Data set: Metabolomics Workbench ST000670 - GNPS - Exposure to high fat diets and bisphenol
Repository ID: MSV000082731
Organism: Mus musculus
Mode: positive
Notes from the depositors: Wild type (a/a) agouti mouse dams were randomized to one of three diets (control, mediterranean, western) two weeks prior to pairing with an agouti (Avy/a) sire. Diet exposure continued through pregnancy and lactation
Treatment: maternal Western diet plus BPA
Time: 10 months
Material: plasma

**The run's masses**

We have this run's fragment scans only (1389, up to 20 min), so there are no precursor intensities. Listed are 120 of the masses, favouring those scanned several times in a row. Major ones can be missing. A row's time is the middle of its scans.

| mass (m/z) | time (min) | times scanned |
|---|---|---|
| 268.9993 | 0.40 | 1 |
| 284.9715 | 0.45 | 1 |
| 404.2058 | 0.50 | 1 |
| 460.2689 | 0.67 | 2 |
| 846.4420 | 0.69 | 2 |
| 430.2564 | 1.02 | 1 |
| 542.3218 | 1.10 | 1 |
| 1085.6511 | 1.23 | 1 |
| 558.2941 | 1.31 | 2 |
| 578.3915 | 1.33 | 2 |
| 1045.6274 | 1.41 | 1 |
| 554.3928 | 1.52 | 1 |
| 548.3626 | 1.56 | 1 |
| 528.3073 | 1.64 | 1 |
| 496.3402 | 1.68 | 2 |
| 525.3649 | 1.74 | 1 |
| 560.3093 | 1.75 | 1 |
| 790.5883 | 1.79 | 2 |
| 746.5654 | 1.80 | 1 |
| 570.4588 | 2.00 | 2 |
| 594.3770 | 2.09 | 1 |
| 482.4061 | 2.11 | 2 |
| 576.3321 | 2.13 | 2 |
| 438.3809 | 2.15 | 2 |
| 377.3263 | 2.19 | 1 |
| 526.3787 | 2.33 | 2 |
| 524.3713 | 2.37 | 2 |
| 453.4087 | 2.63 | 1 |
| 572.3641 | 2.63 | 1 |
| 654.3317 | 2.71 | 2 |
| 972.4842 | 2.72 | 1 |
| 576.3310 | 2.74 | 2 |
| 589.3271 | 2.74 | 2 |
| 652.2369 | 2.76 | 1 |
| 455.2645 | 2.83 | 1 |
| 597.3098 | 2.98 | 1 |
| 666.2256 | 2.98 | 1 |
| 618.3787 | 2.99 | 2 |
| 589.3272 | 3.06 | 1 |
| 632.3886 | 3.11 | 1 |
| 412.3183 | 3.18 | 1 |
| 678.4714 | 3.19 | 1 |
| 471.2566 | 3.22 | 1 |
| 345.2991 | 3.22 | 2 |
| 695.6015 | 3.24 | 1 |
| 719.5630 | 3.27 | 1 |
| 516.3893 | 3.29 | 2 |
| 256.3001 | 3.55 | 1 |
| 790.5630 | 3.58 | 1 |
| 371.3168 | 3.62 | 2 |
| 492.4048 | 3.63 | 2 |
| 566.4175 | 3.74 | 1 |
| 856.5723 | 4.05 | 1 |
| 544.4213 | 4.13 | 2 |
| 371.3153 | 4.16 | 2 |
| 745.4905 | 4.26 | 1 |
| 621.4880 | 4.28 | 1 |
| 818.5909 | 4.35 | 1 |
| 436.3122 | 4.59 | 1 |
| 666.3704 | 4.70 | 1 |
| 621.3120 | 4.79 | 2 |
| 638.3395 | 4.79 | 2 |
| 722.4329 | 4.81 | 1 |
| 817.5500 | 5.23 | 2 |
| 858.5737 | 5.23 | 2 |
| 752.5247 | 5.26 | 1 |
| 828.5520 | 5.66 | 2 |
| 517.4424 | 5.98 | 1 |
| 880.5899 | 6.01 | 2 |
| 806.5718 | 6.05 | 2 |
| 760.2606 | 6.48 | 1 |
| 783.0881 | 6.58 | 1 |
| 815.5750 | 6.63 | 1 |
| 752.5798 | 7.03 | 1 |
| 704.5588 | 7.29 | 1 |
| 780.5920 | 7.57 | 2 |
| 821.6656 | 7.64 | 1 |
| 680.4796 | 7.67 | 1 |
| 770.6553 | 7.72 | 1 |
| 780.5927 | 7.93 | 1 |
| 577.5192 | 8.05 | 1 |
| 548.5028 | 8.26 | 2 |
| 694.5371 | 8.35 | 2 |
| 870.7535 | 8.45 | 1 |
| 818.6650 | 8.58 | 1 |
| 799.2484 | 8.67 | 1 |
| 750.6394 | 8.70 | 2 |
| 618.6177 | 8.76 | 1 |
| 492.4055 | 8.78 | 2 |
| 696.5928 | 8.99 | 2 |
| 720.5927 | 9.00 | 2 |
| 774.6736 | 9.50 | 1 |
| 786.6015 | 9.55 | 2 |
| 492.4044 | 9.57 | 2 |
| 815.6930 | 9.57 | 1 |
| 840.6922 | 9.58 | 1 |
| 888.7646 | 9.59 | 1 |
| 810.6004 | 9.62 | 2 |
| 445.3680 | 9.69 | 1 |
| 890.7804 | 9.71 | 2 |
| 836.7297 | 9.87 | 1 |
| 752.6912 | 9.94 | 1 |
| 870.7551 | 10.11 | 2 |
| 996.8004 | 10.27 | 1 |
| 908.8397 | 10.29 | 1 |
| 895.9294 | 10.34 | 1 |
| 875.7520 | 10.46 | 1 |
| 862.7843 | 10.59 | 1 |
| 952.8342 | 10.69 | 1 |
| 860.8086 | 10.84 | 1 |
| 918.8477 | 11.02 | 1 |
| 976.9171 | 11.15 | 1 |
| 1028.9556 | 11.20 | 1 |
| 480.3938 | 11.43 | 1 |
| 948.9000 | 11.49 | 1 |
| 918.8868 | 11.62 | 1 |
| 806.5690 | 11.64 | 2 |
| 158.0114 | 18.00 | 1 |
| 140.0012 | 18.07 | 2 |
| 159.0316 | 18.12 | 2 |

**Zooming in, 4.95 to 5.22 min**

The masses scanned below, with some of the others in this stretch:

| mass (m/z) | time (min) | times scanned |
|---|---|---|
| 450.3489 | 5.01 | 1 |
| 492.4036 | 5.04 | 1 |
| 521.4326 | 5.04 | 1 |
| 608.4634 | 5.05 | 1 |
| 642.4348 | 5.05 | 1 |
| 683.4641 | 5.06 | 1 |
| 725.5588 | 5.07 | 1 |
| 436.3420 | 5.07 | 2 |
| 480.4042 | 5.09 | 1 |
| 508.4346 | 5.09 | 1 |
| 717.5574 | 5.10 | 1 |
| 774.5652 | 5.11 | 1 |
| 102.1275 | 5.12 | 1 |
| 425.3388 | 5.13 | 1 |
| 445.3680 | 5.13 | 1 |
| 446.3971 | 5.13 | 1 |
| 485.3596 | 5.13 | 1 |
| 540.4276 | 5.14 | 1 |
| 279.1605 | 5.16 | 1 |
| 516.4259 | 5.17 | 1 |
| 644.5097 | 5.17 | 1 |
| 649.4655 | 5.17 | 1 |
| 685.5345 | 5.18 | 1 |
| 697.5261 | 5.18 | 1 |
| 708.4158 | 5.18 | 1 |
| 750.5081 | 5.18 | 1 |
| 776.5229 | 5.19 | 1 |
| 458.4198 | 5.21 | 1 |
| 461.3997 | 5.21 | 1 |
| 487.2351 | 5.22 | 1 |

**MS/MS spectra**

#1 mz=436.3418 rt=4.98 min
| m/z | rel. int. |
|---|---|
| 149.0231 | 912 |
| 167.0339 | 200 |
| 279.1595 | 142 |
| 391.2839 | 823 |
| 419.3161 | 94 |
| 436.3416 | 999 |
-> Likely formula C26H42O4 ([M+NH4]+, ion C26H46NO4+). Estimated probability 0.94.

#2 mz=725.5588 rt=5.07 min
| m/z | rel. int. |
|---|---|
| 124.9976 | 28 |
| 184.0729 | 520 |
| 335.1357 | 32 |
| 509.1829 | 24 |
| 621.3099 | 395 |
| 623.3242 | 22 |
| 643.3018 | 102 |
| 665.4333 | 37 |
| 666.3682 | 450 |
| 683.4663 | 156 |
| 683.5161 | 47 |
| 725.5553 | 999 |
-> Likely formula C41H77N2O6P ([M+H]+, ion C41H78N2O6P+).

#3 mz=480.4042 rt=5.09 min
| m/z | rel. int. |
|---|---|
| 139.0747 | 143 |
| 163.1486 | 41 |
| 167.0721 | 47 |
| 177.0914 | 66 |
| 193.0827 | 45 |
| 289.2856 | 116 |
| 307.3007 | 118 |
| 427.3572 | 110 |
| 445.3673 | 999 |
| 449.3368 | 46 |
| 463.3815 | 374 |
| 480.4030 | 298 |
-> Mass differences fit H2O + NH3 to 445.3673. Likely formula C29H50O4 ([M+NH4]+, ion C29H54NO4+). Estimated probability 0.79.
Possible structures for C29H50O4 [M+NH4]+ (probability):
Alpha-Tocospiro A, CC(=O)C1(O)C(C)=C(C)C(=O)C12CCC(C)(CCCC(C)CCCC(C)CCCC(C)C)O2, p=0.18
CC1=C(C)C(=O)C2(CCC(C)(O)CCCC(C)CCCC(C)CCCC(C)C)OC2(C)C1=O, p=0.12
CC(=O)C12OC(C)(CCCC(C)CCCC(C)CCCC(C)C)CCC1(O)C(=O)C(C)=C2C, p=0.07
not listed, p=0.63

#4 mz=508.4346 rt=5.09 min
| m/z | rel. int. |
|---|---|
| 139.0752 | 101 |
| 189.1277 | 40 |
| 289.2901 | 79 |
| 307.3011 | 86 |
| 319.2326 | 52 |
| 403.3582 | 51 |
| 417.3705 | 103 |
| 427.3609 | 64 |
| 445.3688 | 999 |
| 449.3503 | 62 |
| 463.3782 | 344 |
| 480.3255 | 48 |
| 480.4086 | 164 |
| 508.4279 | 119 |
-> Mass differences fit C2H7N to 463.3782, C3H9NO2 to 417.3705. Tentative formulas, best first: C31H58NO4+, score 0.47.

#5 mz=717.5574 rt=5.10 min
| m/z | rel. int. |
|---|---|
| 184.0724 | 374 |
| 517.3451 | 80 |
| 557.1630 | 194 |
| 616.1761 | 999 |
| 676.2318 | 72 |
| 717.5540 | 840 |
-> Tentative composition C39H78N2O7P+. This scan alone may not settle the call.

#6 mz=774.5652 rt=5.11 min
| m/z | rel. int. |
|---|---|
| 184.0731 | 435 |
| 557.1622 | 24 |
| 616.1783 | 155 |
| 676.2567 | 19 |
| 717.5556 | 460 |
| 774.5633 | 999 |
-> Tentative composition C42H81NO9P+. This scan alone may not settle the call.

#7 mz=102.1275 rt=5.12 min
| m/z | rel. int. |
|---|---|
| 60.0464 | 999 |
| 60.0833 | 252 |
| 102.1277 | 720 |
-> Tentative composition C6H16N+.

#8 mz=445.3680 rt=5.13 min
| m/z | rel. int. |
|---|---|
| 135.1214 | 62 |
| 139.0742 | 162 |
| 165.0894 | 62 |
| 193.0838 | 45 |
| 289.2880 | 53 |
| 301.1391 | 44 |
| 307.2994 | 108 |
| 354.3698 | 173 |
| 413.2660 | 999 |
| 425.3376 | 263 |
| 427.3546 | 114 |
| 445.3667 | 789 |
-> Ion formula C29H49O3+; adduct and structure open. This scan alone may not settle the call.

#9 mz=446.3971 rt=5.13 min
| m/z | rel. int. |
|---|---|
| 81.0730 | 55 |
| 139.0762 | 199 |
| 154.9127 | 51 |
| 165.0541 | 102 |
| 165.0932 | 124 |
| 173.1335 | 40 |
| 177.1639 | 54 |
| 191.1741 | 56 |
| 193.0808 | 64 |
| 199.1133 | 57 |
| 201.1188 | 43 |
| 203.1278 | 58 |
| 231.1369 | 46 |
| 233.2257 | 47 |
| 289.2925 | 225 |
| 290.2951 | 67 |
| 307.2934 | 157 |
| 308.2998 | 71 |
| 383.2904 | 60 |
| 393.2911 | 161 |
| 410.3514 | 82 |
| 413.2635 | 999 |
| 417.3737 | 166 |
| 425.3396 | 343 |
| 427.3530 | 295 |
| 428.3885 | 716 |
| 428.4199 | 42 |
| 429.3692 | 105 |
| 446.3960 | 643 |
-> Mass differences fit NH3 to 429.3692. Tentative composition C29H52NO2+. This scan alone may not settle the call.

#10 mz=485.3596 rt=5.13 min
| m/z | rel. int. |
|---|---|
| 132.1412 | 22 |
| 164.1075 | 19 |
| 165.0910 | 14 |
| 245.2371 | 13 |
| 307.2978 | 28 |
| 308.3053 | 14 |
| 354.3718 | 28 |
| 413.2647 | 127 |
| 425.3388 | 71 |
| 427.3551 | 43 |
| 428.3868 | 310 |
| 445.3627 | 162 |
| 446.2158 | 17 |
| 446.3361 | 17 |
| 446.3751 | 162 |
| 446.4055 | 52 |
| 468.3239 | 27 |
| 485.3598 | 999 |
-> Appears at about the same time as scan 3, and together they fit one molecule, C29H50O4, as [M+NH4]+ there and [M+Na]+ here. So this ion is probably C29H50NaO4+.

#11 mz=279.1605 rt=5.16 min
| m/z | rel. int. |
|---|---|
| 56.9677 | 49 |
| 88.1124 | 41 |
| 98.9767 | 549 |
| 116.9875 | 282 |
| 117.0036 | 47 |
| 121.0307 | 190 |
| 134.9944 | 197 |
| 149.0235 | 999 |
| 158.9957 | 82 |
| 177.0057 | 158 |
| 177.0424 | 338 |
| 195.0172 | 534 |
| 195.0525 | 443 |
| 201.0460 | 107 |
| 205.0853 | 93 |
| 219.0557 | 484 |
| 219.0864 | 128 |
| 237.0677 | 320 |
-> Likely formula C16H22O4 ([M+H]+, ion C16H23O4+). Some main peaks are unassigned, so the spectrum may be mixed.

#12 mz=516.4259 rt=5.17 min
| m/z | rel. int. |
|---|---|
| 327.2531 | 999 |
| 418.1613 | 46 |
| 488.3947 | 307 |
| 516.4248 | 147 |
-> Mass differences fit C2H4 to 488.3947. Tentative composition C29H58NO6+. Estimated probability 0.78. Likely class: Glycerolipids.

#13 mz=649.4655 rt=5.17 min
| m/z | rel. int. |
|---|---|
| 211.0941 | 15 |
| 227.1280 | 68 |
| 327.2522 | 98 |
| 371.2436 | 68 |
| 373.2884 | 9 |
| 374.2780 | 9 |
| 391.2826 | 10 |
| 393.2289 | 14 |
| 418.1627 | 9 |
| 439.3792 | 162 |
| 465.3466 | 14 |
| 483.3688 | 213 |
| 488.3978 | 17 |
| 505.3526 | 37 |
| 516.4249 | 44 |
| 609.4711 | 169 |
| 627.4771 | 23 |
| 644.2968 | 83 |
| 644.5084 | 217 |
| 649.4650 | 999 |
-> Tentative composition C36H66NaO8+. Estimated probability 0.79.

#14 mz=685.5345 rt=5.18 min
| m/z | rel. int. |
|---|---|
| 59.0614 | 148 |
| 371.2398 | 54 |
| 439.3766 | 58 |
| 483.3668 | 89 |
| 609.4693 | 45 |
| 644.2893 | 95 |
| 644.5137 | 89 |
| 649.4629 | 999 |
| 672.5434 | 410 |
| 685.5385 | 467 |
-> Tentative composition C38H73N2O8+. This ion alone may not settle the call. Some main peaks are unassigned, so the spectrum may be mixed.

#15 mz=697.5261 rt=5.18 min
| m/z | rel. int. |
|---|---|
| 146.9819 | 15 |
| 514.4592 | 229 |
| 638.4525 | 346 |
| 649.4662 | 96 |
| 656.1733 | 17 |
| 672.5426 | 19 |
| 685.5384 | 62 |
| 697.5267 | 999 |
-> Mass differences fit C3H9N to 638.4525. Likely formula C37H75N2O6P ([M+Na]+, ion C37H75N2NaO6P+). Estimated probability 0.84.

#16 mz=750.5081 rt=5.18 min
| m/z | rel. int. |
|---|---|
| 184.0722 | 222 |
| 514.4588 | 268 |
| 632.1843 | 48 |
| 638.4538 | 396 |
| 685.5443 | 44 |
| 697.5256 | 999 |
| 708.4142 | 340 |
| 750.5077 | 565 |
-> Tentative composition C42H73NO8P+.

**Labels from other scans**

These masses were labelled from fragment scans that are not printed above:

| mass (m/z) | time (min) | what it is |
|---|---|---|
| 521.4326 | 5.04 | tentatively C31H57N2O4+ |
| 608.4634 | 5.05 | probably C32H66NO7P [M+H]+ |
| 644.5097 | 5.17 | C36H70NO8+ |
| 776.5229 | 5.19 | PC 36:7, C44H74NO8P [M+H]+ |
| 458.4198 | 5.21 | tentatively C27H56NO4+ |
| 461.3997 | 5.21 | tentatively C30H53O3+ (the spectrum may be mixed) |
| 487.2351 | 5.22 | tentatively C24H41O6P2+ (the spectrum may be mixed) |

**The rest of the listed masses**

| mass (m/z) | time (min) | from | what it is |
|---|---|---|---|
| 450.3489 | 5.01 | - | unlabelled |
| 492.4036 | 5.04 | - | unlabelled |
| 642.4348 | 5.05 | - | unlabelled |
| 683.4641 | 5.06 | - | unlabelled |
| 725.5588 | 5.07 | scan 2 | probably C41H77N2O6P [M+H]+ |
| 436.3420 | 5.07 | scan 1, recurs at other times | probably C26H42O4 [M+NH4]+ (perhaps background, or a peak's tail) |
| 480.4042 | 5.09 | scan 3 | probably C29H50O4 [M+NH4]+ |
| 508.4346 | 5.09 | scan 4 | unlabelled |
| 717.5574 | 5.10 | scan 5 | tentatively C39H78N2O7P+ |
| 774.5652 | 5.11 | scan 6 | tentatively C42H81NO9P+ |
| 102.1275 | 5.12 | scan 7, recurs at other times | tentatively C6H16N+ (perhaps background, or a peak's tail) |
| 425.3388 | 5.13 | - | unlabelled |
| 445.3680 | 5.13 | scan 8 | probably C29H49O3+ |
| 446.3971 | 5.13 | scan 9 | tentatively C29H52NO2+ |
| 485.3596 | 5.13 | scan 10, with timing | probably [M+Na]+ of the molecule that gives 480.4042 (C29H50O4) |
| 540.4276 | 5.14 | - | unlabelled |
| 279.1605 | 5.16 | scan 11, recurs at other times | probably C16H22O4 [M+H]+ (the spectrum may be mixed) (perhaps background, or a peak's tail) |
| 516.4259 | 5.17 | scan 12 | tentatively C29H58NO6+ |
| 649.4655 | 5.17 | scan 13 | tentatively C36H66NaO8+ |
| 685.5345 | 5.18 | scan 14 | tentatively C38H73N2O8+ (the spectrum may be mixed) |
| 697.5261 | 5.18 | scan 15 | probably C37H75N2O6P [M+Na]+ |
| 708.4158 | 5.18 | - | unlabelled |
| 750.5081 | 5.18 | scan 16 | tentatively C42H73NO8P+ |

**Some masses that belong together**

- At 5.09 min, 2 masses probably come from one molecule, C29H50O4: 480.4042 [M+NH4]+ and 485.3596 [M+Na]+.